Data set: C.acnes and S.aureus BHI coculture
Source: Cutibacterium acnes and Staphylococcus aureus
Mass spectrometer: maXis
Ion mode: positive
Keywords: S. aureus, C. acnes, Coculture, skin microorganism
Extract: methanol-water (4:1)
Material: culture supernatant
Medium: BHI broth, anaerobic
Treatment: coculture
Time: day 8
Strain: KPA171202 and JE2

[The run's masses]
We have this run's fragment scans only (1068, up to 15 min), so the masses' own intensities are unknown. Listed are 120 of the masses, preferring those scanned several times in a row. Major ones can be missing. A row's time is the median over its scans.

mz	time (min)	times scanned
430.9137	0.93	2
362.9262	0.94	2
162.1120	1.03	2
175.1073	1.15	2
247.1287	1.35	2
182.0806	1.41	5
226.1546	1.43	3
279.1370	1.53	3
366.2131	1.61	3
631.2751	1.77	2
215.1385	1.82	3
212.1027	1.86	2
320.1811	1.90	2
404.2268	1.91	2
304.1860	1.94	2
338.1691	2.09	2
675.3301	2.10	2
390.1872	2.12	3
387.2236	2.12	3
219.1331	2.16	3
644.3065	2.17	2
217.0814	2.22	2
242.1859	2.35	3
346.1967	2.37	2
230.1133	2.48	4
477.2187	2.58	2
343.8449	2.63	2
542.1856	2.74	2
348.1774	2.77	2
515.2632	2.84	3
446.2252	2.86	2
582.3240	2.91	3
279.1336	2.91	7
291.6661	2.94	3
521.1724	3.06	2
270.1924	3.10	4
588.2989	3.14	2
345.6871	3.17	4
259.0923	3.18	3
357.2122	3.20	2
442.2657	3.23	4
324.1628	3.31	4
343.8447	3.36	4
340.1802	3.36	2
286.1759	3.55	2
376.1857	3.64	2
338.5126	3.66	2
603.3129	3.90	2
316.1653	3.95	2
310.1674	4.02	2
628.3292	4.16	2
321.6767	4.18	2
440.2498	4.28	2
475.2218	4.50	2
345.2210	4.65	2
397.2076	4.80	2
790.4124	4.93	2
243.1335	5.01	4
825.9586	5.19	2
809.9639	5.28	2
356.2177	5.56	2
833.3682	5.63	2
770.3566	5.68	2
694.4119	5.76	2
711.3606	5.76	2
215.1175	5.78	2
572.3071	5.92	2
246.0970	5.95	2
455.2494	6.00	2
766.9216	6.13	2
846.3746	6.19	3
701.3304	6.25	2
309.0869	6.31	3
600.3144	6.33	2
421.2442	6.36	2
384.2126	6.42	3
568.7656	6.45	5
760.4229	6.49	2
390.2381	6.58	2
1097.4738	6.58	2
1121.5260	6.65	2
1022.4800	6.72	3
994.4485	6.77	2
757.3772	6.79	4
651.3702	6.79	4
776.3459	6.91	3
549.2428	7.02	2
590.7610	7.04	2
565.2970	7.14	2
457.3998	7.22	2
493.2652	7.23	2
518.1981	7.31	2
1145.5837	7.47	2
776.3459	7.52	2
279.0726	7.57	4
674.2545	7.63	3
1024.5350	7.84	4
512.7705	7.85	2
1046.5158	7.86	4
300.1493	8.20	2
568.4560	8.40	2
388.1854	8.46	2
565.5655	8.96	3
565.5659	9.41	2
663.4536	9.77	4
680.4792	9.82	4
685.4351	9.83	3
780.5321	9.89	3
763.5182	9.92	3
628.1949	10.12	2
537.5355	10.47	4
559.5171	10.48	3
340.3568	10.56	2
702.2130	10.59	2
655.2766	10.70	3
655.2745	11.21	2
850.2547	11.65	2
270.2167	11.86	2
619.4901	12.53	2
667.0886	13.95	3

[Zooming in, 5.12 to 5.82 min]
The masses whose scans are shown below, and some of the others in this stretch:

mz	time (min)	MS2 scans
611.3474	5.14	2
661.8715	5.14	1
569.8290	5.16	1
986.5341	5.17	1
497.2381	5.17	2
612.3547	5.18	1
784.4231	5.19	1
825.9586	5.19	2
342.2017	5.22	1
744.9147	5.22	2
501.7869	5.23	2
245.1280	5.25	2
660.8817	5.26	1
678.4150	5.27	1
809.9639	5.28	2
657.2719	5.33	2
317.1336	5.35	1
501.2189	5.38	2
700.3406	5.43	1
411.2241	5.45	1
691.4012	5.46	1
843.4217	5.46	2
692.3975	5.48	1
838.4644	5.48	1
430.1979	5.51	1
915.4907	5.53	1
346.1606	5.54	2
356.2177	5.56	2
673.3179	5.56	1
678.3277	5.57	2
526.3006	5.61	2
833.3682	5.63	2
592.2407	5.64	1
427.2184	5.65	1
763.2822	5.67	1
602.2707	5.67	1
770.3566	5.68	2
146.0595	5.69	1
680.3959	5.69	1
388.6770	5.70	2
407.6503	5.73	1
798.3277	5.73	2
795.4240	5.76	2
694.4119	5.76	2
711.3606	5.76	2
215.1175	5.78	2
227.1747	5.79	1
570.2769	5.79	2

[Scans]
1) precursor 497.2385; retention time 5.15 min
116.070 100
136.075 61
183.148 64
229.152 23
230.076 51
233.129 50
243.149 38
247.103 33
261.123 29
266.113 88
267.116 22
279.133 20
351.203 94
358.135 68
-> Small ions: 116.070 C5H10NO2+.

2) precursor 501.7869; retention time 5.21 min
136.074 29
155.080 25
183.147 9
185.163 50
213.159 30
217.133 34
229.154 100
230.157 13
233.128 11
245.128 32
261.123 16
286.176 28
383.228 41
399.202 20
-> Unknown.

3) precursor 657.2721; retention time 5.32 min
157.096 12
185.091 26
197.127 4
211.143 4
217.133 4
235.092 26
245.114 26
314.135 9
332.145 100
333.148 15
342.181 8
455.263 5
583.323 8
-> Ion C27H41N6O13+, likely [M+H]+ of C27H40N6O13; structure open.
Annotated peaks: m/z 157.096 C7H13N2O2+; m/z 185.091 C8H13N2O3+; m/z 197.127 C10H17N2O2+; m/z 211.143 C11H19N2O2+; m/z 217.133 C13H17N2O+; m/z 245.114 C11H13N6O+; m/z 342.181 C19H24N3O3+

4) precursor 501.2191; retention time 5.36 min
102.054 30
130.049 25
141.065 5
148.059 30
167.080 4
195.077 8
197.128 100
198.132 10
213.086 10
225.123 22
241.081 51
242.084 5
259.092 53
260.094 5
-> Ion C21H33N4O10+, likely [M+H]+ of C21H32N4O10; structure open. Likely class: Polypeptides.
Annotated peaks: m/z 102.054 C4H8NO2+; m/z 130.049 C5H8NO3+; m/z 141.065 C6H9N2O2+; m/z 148.059 C5H10NO4+; m/z 197.128 C10H17N2O2+; m/z 213.086 C9H13N2O4+; m/z 225.123 C11H17N2O3+; m/z 241.081 C10H13N2O5+; m/z 259.092 C10H15N2O6+
Possible structures for C21H32N4O10 [M+H]+ (probability): CC(C)CC(NC(=O)C1CCC(=O)N1)C(=O)NC(CCC(=O)O)C(=O)NC(CCC(=O)O)C(=O)O (in silico), p=0.08; CCC(C)C(NC(=O)C1CCC(=O)N1)C(=O)NC(CCC(=O)O)C(=O)NC(CCC(=O)O)C(=O)O (in silico), p=0.07; none of these, p=0.85

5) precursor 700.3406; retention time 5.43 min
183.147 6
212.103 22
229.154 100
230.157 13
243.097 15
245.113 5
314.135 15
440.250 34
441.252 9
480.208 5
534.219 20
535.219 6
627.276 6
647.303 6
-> Unknown.

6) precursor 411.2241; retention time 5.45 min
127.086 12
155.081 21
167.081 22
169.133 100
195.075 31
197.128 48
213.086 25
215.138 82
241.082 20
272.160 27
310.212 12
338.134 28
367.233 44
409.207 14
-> Neutral losses: CO2 to 367.233. Small ions: 169.133 C9H17N2O+, 167.081 C8H11N2O2+, 155.081 C7H11N2O2+, 127.086 C6H11N2O+.

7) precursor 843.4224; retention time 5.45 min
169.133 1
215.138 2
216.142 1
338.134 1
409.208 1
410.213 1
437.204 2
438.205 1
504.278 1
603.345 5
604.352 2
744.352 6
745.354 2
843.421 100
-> Ion C38H60N8NaO12+, likely [M+Na]+ of C38H60N8O12; structure open. This ion alone may not settle the call.
Annotated peaks: m/z 169.133 C9H17N2O+; m/z 215.138 C10H19N2O3+; m/z 843.421 C38H60N8NaO12+ (precursor)

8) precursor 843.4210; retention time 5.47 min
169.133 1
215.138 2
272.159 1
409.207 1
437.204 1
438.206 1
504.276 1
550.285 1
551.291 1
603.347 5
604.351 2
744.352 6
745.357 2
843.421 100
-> Ion C38H60N8NaO12+, likely [M+Na]+ of C38H60N8O12; structure open. This ion alone may not settle the call.
Annotated peaks: m/z 169.133 C9H17N2O+; m/z 215.138 C10H19N2O3+; m/z 843.421 C38H60N8NaO12+ (precursor)

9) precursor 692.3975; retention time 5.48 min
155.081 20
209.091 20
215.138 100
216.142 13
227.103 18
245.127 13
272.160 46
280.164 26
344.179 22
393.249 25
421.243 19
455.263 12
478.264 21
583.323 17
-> No annotation.

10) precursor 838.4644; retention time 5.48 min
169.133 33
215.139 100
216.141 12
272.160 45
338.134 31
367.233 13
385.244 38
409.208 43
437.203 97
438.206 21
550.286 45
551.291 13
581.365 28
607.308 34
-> Elutes with scan 7, and together they fit one molecule, C38H60N8O12, as [M+Na]+ there and [M+NH4]+ here. From this scan alone: Small ions: 169.133 C9H17N2O+.

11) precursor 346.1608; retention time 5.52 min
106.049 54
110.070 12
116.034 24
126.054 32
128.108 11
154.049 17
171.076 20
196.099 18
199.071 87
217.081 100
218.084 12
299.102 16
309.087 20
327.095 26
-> Tentative composition C14H24N3O7+.
Annotated peaks: m/z 106.049 C3H8NO3+; m/z 116.034 C4H6NO3+; m/z 126.054 C6H8NO2+; m/z 154.049 C7H8NO3+; m/z 171.076 C7H11N2O3+; m/z 196.099 C13H12N2+•; m/z 199.071 C8H11N2O4+; m/z 217.081 C8H13N2O5+

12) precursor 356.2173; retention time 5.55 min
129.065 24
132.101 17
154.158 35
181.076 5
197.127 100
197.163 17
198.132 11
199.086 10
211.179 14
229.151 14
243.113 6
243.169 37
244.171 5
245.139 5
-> Tentative composition C17H30N3O5+.
Annotated peaks: m/z 129.065 C5H9N2O2+; m/z 132.101 C6H14NO2+; m/z 154.158 C10H20N+; m/z 181.076 C12H9N2+; m/z 197.127 C10H17N2O2+; m/z 211.179 C12H23N2O+; m/z 243.169 C12H23N2O3+

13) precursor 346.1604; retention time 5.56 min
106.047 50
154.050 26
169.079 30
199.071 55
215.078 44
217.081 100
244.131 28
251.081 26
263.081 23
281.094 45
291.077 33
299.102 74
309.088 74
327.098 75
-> Tentative composition C14H24N3O7+. This scan alone may not settle the call.

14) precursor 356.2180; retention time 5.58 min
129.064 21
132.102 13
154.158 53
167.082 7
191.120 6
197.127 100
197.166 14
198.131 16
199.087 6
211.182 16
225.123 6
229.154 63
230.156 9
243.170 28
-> Tentative composition C17H30N3O5+.
Annotated peaks: m/z 132.102 C6H14NO2+; m/z 154.158 C10H20N+; m/z 197.127 C10H17N2O2+; m/z 225.123 C11H17N2O3+; m/z 229.154 C11H21N2O3+; m/z 243.170 C12H23N2O3+

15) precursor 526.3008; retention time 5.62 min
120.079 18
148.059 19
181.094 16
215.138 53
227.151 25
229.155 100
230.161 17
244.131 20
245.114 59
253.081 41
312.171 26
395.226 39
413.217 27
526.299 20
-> Unassigned.

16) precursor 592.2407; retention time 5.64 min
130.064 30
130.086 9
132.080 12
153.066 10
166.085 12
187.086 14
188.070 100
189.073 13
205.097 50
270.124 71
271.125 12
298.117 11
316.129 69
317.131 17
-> Tentative composition C30H34N5O8+.
Annotated peaks: m/z 130.064 C9H8N+; m/z 130.086 C6H12NO2+; m/z 132.080 C9H10N+; m/z 153.066 C7H9N2O2+; m/z 166.085 C9H12NO2+; m/z 187.086 C11H11N2O+; m/z 188.070 C11H10NO2+; m/z 298.117 C16H16N3O3+
Possible structures (probability): O=C(O)CCC(NC(=O)C(Cc1c[nH]c2ccccc12)NC(=O)C1CCC(=O)N1)C(=O)NC(Cc1ccccc1)C(=O)O as [M+H]+ (in silico), p=0.06; NC(CCC(=O)O)C(=O)NC(Cc1c[nH]c2ccccc12)C(=O)NC(CCC(=O)O)C(=O)NC(Cc1ccccc1)C(=O)O as [M+H-H2O]+ (in silico), p=0.04; none of these, p=0.90

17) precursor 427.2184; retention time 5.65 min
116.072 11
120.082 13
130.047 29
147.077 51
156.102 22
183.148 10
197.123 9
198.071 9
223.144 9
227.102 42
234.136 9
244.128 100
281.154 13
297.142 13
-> Small ions: 156.102 C8H14NO2+.

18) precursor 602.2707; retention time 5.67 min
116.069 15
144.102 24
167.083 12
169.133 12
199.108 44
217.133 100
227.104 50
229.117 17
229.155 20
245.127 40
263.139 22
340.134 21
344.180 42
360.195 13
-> Small ions: 169.133 C9H17N2O+.

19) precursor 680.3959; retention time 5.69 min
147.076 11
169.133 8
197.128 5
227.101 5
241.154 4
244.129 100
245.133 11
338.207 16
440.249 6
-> Ion C32H54N7O9+, likely [M+H]+ of C32H53N7O9; structure open.
Annotated peaks: m/z 147.076 C5H11N2O3+; m/z 169.133 C9H17N2O+; m/z 197.128 C10H17N2O2+; m/z 227.101 C10H15N2O4+; m/z 241.154 C12H21N2O3+; m/z 440.249 C20H34N5O6+

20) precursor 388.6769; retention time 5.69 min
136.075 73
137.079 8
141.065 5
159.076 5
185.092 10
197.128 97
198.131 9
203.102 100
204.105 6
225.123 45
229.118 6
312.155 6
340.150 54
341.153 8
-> Small ions: 141.065 C6H9N2O2+, 136.075 C8H10NO+. Commonly read as 136.075 (tyrosine immonium), though other structures fit.

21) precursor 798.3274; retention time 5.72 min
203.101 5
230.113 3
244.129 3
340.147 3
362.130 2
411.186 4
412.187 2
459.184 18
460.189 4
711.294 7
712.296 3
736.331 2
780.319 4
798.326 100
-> Tentative composition C35H49N7NaO13+.

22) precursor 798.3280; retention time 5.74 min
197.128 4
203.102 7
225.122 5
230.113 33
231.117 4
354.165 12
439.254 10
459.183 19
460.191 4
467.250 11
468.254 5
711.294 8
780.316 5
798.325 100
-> Ion C35H49N7NaO13+, likely [M+Na]+ of C35H49N7O13; structure open. This ion alone may not settle the call.
Annotated peaks: m/z 197.128 C10H17N2O2+; m/z 203.102 C8H15N2O4+; m/z 225.122 C11H17N2O3+; m/z 780.316 C35H47N7NaO12+ (H2O lost); m/z 798.325 C35H49N7NaO13+ (precursor)

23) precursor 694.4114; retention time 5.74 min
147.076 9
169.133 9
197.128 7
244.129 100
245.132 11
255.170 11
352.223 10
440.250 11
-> Ion C33H56N7O9+, likely [M+H]+ of C33H55N7O9; structure open.
Annotated peaks: m/z 147.076 C5H11N2O3+; m/z 169.133 C9H17N2O+; m/z 197.128 C10H17N2O2+; m/z 255.170 C13H23N2O3+; m/z 352.223 C19H26N7+

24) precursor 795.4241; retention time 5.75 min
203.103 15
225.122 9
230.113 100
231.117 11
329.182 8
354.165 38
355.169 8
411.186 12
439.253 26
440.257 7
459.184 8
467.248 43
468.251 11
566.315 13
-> Ion C36H59N8O12+, likely [M+H]+ of C36H58N8O12; structure open.
Annotated peaks: m/z 203.103 C9H11N6+; m/z 225.122 C11H17N2O3+; m/z 230.113 C9H16N3O4+
Possible structures for C36H58N8O12 [M+H]+ (probability): CCC(C)C(NC(=O)C(CCC(=O)O)NC(=O)C(CC(C)C)NC(=O)C1CCC(=O)N1)C(=O)NC(C(=O)N1CCCC1C(=O)NC(CC(N)=O)C(=O)O)C(C)C (in silico), p=0.08; CCC(C)C(NC(=O)C1CCC(=O)N1)C(=O)NC(CCC(=O)O)C(=O)NC(C(=O)NC(C(=O)N1CCCC1C(=O)NC(CC(N)=O)C(=O)O)C(C)C)C(C)CC (in silico), p=0.03; none of these, p=0.89

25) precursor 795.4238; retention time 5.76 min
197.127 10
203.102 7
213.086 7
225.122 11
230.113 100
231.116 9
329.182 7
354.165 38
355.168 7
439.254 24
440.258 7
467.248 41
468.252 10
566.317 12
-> Ion C36H59N8O12+, likely [M+H]+ of C36H58N8O12; structure open.
Annotated peaks: m/z 197.127 C10H17N2O2+; m/z 213.086 C9H13N2O4+; m/z 225.122 C11H17N2O3+; m/z 329.182 C15H21N8O+
Possible structures for C36H58N8O12 [M+H]+ (probability): CCC(C)C(NC(=O)C(CCC(=O)O)NC(=O)C(CC(C)C)NC(=O)C1CCC(=O)N1)C(=O)NC(C(=O)N1CCCC1C(=O)NC(CC(N)=O)C(=O)O)C(C)C (in silico), p=0.08; CCC(C)C(NC(=O)C1CCC(=O)N1)C(=O)NC(CCC(=O)O)C(=O)NC(C(=O)NC(C(=O)N1CCCC1C(=O)NC(CC(N)=O)C(=O)O)C(C)C)C(C)CC (in silico), p=0.03; none of these, p=0.89

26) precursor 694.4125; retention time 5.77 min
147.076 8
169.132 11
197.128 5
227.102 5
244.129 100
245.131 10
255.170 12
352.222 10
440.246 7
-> Ion C33H56N7O9+, likely [M+H]+ of C33H55N7O9; structure open.
Annotated peaks: m/z 147.076 C5H11N2O3+; m/z 169.132 C9H17N2O+; m/z 197.128 C10H17N2O2+; m/z 255.170 C13H23N2O3+

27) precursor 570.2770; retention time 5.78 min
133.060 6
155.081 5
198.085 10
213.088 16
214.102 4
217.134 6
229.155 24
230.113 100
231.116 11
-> Ranked ion formulas (unconfirmed): C28H41N3NaO8+ 0.10. Small ions: 155.081 C7H11N2O2+.

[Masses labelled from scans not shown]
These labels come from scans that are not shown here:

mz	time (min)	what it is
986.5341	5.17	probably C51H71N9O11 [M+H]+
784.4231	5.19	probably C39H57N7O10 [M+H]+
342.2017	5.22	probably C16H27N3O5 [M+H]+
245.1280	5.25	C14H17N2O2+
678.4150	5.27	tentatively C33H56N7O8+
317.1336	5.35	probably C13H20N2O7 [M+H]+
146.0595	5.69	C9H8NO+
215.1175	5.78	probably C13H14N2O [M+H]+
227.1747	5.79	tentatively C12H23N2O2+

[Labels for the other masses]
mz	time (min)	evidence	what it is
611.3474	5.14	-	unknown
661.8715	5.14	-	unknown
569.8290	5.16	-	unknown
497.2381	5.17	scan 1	unknown
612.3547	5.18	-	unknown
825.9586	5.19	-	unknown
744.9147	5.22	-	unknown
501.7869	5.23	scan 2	unknown
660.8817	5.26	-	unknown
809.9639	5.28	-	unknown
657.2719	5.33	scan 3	probably C27H40N6O13 [M+H]+
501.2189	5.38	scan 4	probably C21H32N4O10 [M+H]+
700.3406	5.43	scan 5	unknown
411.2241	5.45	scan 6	unknown
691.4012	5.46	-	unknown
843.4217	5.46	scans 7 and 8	probably C38H60N8O12 [M+Na]+
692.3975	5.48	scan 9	unknown
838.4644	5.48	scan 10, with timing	probably [M+NH4]+ of the molecule that gives 843.4217 (C38H60N8O12)
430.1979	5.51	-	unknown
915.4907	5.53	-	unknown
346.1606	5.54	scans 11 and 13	tentatively C14H24N3O7+
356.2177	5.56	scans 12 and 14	tentatively C17H30N3O5+
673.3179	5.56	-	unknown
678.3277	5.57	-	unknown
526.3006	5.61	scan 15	unknown
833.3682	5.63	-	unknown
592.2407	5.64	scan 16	tentatively C30H34N5O8+
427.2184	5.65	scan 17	unknown
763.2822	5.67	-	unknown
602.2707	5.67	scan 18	unknown
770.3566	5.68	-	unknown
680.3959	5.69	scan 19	probably C32H53N7O9 [M+H]+
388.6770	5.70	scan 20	unknown
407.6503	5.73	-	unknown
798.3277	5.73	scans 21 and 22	probably C35H49N7O13 [M+Na]+
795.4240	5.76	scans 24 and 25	probably C36H58N8O12 [M+H]+
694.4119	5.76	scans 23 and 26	probably C33H55N7O9 [M+H]+
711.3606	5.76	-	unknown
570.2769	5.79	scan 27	unknown

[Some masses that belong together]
- At 5.46 min, 2 masses probably come from one molecule, C38H60N8O12: 843.4217 [M+Na]+ and 838.4644 [M+NH4]+.